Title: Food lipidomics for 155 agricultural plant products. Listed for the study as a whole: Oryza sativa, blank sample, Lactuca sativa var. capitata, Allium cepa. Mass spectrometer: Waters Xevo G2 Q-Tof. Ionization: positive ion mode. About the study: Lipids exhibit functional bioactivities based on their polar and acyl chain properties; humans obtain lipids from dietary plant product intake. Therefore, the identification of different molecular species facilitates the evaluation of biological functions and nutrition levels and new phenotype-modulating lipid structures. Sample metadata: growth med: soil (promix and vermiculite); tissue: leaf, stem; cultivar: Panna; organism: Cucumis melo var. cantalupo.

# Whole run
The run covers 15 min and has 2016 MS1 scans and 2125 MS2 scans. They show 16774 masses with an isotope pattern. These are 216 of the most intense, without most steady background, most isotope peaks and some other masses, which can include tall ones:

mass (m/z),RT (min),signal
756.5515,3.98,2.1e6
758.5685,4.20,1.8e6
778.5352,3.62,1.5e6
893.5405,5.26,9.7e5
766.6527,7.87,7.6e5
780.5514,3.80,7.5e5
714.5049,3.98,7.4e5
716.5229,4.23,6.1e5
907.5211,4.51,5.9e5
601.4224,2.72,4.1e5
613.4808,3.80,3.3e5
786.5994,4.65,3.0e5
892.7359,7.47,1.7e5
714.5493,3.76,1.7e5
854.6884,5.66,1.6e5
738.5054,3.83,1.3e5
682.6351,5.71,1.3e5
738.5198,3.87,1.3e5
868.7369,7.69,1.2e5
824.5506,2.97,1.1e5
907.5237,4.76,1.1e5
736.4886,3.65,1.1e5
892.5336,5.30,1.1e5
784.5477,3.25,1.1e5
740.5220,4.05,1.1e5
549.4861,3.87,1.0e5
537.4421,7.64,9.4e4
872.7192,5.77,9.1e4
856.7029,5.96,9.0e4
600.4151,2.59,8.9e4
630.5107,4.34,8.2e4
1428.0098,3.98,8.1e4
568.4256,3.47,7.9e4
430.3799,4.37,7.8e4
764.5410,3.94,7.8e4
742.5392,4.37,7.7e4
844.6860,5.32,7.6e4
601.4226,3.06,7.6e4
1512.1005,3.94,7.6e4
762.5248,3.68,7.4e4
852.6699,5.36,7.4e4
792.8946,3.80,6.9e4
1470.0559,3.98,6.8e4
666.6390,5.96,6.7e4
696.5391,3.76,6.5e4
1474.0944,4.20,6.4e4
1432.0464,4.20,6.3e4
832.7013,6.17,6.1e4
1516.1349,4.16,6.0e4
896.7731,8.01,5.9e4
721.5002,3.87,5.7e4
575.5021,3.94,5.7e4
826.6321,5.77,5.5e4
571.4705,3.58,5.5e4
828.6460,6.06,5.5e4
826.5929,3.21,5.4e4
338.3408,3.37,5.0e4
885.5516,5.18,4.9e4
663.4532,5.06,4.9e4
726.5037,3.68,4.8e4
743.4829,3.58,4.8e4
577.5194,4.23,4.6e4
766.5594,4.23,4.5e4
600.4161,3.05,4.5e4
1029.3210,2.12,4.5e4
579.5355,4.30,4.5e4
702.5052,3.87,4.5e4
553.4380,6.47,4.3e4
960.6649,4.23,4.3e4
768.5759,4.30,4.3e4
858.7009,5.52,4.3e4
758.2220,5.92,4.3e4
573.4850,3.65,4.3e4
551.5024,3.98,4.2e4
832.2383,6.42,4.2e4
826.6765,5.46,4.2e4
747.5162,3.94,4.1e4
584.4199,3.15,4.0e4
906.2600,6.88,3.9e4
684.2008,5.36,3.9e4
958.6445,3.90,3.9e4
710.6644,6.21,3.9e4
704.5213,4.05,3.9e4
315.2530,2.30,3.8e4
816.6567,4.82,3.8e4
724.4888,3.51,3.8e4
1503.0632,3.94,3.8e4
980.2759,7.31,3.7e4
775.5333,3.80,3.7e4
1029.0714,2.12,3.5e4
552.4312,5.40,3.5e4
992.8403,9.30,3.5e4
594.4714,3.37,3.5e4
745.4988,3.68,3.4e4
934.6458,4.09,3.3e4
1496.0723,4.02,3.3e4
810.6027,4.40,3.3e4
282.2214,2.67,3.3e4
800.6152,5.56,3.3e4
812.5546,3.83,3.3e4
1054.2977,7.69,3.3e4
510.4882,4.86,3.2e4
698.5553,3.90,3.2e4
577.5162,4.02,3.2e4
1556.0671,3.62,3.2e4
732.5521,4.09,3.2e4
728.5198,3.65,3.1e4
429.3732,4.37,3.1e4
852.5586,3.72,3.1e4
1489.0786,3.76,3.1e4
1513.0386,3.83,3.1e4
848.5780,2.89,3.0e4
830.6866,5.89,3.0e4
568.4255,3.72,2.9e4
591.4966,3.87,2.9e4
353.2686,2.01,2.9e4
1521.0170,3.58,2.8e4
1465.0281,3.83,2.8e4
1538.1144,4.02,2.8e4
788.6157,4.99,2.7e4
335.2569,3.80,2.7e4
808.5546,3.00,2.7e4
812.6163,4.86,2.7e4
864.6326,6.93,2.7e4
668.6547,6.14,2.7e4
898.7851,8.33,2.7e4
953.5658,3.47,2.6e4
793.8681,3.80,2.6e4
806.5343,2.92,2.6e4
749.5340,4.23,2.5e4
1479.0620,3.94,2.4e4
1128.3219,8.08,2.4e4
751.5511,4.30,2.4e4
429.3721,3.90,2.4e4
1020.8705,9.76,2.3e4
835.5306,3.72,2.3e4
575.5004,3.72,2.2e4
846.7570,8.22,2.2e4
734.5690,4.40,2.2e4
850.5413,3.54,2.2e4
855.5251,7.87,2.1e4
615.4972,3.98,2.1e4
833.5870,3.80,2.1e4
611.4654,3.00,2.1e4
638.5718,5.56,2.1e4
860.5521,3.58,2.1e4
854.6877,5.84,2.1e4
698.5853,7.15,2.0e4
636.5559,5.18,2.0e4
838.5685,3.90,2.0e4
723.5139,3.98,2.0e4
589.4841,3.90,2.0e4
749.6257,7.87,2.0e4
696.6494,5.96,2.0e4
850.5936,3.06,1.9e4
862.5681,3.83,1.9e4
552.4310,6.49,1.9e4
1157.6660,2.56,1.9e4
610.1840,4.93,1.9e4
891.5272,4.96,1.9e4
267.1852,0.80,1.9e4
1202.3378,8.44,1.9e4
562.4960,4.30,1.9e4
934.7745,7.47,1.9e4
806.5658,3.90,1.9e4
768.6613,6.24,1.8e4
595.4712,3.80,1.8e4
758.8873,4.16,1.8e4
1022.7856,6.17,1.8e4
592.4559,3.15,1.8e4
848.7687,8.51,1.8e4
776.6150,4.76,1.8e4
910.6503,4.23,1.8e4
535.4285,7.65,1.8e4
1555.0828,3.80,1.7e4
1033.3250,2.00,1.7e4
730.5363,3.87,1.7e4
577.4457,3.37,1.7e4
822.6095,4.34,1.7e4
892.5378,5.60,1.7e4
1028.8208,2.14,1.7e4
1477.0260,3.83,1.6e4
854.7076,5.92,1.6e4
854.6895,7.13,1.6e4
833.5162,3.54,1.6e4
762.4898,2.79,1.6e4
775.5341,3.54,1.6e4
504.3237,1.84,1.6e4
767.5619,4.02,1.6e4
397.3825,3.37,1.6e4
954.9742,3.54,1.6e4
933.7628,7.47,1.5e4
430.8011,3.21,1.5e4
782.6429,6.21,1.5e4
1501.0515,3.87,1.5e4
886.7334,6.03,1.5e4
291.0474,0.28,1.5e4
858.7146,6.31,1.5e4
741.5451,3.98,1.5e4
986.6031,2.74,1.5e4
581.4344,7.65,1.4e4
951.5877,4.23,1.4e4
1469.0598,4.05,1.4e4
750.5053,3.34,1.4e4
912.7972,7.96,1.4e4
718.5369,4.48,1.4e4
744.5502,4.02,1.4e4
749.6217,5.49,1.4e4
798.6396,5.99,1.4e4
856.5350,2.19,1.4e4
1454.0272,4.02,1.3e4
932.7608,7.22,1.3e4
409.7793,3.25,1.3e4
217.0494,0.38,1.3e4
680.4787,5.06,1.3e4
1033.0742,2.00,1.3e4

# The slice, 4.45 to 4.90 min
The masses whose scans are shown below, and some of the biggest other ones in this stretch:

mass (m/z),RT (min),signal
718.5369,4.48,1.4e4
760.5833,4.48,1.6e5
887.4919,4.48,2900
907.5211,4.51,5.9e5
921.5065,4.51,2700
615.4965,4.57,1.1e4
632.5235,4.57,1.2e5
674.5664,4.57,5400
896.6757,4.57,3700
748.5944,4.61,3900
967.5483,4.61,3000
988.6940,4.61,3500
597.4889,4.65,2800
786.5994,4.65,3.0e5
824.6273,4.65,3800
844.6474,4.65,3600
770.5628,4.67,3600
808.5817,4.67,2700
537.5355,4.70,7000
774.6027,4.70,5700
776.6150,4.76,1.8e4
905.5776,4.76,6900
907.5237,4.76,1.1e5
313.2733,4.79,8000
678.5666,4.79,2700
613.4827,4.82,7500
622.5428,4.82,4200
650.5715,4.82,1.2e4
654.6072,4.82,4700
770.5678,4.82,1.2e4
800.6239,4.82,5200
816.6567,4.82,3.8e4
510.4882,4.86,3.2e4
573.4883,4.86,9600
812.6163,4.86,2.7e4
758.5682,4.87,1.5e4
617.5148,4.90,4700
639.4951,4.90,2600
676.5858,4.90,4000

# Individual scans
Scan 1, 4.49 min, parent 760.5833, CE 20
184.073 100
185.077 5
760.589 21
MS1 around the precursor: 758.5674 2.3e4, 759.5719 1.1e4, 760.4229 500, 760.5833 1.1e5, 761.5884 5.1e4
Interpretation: C42H83NO8P+; most likely C42H82NO8P as [M+H]+. No structure assigned. Likely class: Glycerophospholipids.
Fragment ions: m/z 184.073 C5H15NO4P+ | m/z 760.589 C42H83NO8P+ (precursor)

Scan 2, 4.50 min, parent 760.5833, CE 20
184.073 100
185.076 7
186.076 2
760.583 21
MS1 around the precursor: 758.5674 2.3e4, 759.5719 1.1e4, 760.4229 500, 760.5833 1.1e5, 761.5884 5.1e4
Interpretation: [M+H]+ of PC 34:1, C42H82NO8P (rule-based lipid annotation).
Fragment ions: m/z 184.073 C5H15NO4P+ | m/z 760.583 C42H83NO8P+ (precursor)

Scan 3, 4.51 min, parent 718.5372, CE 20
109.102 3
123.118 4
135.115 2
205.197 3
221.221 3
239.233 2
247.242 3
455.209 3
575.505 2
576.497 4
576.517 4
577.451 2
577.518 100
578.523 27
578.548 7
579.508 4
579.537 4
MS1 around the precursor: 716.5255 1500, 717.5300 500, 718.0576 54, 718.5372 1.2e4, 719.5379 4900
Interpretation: Level 3: PE 34:1 | C39H76NO8P | [M+H]+.
Fragment ions: m/z 577.518 C37H69O4+ | m/z 579.508 C33H72O5P+

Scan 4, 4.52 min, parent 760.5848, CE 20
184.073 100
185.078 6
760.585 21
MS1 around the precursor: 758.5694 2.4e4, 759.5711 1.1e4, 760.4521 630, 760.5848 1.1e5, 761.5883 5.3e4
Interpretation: C42H83NO8P+; most likely C42H82NO8P as [M+H]+. No structure assigned. Likely class: Glycerophospholipids.
Fragment ions: m/z 184.073 C5H15NO4P+ | m/z 760.585 C42H83NO8P+ (precursor)

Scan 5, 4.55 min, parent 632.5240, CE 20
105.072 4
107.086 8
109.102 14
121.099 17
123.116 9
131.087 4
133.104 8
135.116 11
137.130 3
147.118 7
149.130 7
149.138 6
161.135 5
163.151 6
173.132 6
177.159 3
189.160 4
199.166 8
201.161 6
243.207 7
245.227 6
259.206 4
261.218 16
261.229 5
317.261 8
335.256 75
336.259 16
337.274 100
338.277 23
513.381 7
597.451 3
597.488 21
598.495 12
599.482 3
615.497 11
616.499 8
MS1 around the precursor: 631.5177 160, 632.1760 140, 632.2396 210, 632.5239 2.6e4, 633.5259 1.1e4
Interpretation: diacylglycerol; DG 18:2_18:3; C39H66O5; [M+NH4]+.
Fragment ions: m/z 107.086 C8H11+ | m/z 109.102 C8H13+ | m/z 121.099 C9H13+ | m/z 123.116 C9H15+ | m/z 131.087 C10H11+ | m/z 135.116 C10H15+ | m/z 147.118 C11H15+ | m/z 173.132 C13H17+ | m/z 245.227 C18H29+ | m/z 259.206 C18H27O+ | m/z 335.256 C21H35O3+ | m/z 337.274 C21H37O3+ | m/z 597.488 C39H65O4+ (loss of H2O + NH3) | m/z 615.497 C39H67O5+ (loss of NH3) | m/z 616.499 C38H66NO5+ (loss of CH4)

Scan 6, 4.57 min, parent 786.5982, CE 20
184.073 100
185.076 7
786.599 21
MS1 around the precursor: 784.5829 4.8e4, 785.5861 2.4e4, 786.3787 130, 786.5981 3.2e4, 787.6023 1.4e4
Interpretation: The ion is C44H85NO8P+. Likely class: Glycerophospholipids.
Fragment ions: m/z 184.073 C5H15NO4P+ | m/z 786.599 C44H85NO8P+ (precursor)

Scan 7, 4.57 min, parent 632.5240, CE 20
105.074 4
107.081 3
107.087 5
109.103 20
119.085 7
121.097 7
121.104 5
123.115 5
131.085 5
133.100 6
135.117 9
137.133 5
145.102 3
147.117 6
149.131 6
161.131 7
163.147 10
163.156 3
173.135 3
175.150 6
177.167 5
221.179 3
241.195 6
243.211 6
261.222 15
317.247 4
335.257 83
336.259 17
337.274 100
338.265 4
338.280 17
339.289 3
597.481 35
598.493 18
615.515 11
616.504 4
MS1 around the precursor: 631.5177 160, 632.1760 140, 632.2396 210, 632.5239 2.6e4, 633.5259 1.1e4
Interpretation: The ion is C39H70NO5+. Likely class: Glycerolipids.
Fragment ions: m/z 107.087 C8H11+ | m/z 109.103 C8H13+ | m/z 119.085 C9H11+ | m/z 123.115 C9H15+ | m/z 131.085 C10H11+ | m/z 133.100 C10H13+ | m/z 135.117 C10H15+ | m/z 137.133 C10H17+ | m/z 147.117 C11H15+ | m/z 149.131 C11H17+ | m/z 161.131 C12H17+ | m/z 163.147 C12H19+ | m/z 175.150 C13H19+ | m/z 241.195 C18H25+ | m/z 243.211 C18H27+ | m/z 261.222 C18H29O+ | m/z 335.257 C21H35O3+ | m/z 337.274 C21H37O3+

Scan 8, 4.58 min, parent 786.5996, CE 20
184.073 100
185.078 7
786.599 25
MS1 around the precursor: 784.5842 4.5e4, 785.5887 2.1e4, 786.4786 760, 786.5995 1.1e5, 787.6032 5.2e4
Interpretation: The ion is C44H85NO8P+. Likely class: Glycerophospholipids.
Fragment ions: m/z 184.073 C5H15NO4P+ | m/z 786.599 C44H85NO8P+ (precursor)

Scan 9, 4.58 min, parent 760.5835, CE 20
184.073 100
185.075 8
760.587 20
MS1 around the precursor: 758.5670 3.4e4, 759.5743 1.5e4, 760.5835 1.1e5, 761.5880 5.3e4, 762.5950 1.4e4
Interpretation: C42H83NO8P+; most likely C42H82NO8P as [M+H]+. No structure assigned. Likely class: Glycerophospholipids.
Fragment ions: m/z 184.073 C5H15NO4P+ | m/z 760.587 C42H83NO8P+ (precursor)

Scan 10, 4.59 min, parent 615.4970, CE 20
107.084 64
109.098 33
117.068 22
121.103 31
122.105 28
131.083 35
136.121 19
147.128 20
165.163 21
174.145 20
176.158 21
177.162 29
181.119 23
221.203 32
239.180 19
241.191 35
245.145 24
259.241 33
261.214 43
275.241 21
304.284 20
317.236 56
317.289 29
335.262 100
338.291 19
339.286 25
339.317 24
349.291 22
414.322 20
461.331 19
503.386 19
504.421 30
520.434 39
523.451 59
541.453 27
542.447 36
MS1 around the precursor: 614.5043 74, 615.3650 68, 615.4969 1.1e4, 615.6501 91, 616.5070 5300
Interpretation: Comes out with scan 5, and the two masses fit one molecule, C39H66O5, as [M+NH4]+ there and [M+H]+ here. The ion is then C39H67O5+.

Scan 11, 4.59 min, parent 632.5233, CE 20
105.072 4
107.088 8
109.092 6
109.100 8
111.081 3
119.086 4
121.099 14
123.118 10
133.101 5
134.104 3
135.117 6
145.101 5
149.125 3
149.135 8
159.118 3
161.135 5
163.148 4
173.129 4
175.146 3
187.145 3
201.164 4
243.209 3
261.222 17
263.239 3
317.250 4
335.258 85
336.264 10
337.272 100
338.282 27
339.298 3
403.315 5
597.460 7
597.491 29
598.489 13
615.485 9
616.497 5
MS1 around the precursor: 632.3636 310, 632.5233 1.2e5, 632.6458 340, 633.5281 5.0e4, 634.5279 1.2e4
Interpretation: Level 3: DG 18:2_18:3 | C39H66O5 | [M+NH4]+.
Fragment ions: m/z 109.100 C8H13+ | m/z 123.118 C9H15+ | m/z 133.101 C10H13+ | m/z 135.117 C10H15+ | m/z 145.101 C11H13+ | m/z 261.222 C18H29O+ | m/z 317.250 C21H33O2+ | m/z 335.258 C21H35O3+ | m/z 337.272 C21H37O3+ | m/z 597.491 C39H65O4+ (loss of H2O + NH3) | m/z 598.489 C38H64NO4+ | m/z 616.497 C38H66NO5+ (loss of CH4)

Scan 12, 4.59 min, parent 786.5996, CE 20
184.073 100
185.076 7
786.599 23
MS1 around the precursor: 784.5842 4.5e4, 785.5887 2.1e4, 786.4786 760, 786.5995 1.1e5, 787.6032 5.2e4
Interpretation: The ion is C44H85NO8P+. Likely class: Glycerophospholipids.
Fragment ions: m/z 184.073 C5H15NO4P+ | m/z 786.599 C44H85NO8P+ (precursor)

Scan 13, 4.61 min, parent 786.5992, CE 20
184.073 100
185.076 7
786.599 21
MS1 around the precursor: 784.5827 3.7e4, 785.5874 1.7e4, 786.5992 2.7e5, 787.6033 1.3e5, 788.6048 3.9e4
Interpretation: The ion is C44H85NO8P+. Likely class: Glycerophospholipids.
Fragment ions: m/z 184.073 C5H15NO4P+ | m/z 786.599 C44H85NO8P+ (precursor)

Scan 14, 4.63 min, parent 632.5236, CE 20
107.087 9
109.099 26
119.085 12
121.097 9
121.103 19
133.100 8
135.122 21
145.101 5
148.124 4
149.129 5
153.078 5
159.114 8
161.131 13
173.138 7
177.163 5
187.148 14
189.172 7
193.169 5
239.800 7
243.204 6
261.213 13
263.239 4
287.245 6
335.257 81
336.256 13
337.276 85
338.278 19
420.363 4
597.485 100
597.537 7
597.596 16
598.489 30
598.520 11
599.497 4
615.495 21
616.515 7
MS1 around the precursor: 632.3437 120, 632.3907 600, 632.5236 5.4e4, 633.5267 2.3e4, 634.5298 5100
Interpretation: The ion is C39H70NO5+. Likely class: Glycerolipids.
Fragment ions: m/z 107.087 C8H11+ | m/z 109.099 C8H13+ | m/z 119.085 C9H11+ | m/z 121.103 C9H13+ | m/z 133.100 C10H13+ | m/z 145.101 C11H13+ | m/z 161.131 C12H17+ | m/z 177.163 C13H21+ | m/z 187.148 C14H19+ | m/z 335.257 C21H35O3+ | m/z 336.256 C20H34NO3+ | m/z 337.276 C21H37O3+ | m/z 597.485 C39H65O4+ (loss of H2O + NH3) | m/z 615.495 C39H67O5+ (loss of NH3)

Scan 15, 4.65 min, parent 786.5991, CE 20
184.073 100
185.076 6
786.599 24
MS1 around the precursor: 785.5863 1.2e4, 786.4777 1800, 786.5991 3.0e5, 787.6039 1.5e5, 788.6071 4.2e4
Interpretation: The ion is C44H85NO8P+. Likely class: Glycerophospholipids. A better scan would help confirm this.
Fragment ions: m/z 184.073 C5H15NO4P+ | m/z 786.599 C44H85NO8P+ (precursor)

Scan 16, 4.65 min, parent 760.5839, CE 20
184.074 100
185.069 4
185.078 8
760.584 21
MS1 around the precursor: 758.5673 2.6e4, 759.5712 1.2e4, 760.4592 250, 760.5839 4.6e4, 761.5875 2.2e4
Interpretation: [M+H]+ of PC 34:1, C42H82NO8P (rule-based lipid annotation).
Fragment ions: m/z 184.074 C5H15NO4P+ | m/z 760.584 C42H83NO8P+ (precursor)

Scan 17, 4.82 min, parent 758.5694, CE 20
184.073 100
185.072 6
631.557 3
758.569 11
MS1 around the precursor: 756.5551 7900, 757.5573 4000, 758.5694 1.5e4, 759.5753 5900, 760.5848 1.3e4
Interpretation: Likely the lipid PC 34:2 (C42H80NO8P, [M+H]+).
Fragment ions: m/z 184.073 C5H15NO4P+ | m/z 758.569 C42H81NO8P+ (precursor)

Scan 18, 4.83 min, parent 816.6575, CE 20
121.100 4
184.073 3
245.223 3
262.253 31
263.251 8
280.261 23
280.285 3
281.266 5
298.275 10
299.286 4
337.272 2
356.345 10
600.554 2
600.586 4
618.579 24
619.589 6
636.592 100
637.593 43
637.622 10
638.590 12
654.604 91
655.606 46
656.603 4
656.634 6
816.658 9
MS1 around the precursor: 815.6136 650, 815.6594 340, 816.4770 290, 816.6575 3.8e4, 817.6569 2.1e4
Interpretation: Tentatively the lipid HexCer 40:1;O4 (C46H89NO10, [M+H]+).
Fragment ions: m/z 262.253 C18H32N+ | m/z 280.261 C18H34NO+ | m/z 298.275 C18H36NO2+ | m/z 618.579 C40H76NO3+ | m/z 636.592 C40H78NO4+ | m/z 637.622 C45H81O+ | m/z 638.590 C43H76NO2+ | m/z 654.604 C40H80NO5+ | m/z 655.606 C44H79O3+ | m/z 656.603 C43H78NO3+ | m/z 656.634 C44H82NO2+ | m/z 816.658 C46H90NO10+ (precursor)

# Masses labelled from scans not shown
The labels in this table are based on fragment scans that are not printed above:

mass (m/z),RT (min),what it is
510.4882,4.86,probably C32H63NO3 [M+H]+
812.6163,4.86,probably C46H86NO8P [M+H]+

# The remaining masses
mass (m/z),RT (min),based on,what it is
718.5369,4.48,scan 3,"PE 34:1, C39H76NO8P [M+H]+"
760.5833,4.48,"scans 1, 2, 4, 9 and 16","PC 34:1, C42H82NO8P [M+H]+"
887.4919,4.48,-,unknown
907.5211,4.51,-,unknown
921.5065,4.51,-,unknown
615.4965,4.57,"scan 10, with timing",probably [M+H]+ of the molecule that gives 632.5235 (DG 18:2_18:3)
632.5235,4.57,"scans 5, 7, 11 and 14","DG 18:2_18:3, C39H66O5 [M+NH4]+"
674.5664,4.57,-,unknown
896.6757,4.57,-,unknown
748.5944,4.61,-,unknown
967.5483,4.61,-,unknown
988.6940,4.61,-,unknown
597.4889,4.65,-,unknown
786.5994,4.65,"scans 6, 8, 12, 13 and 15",C44H85NO8P+
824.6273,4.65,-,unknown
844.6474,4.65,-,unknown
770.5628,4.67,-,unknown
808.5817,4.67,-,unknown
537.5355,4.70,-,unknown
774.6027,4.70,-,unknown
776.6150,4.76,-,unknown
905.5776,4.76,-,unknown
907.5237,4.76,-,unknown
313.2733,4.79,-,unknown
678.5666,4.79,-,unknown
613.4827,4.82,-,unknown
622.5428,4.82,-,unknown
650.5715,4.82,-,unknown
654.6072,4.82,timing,probably an in-source fragment of the molecule that gives 816.6567 (tentatively HexCer 40:1;O4)
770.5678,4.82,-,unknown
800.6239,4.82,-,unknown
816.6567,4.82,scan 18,"tentatively HexCer 40:1;O4, C46H89NO10 [M+H]+"
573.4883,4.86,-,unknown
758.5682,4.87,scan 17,"likely PC 34:2, C42H80NO8P [M+H]+"
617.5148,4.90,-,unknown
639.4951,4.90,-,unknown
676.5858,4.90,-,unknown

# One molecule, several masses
- At 4.57 min, 2 masses probably come from one molecule, DG 18:2_18:3 (C39H66O5): 632.5235 [M+NH4]+ and 615.4965 [M+H]+.
- At 4.82 min, 2 masses probably come from one molecule, tentatively HexCer 40:1;O4 (C46H89NO10): 816.6567 [M+H]+ and 654.6072 fragment.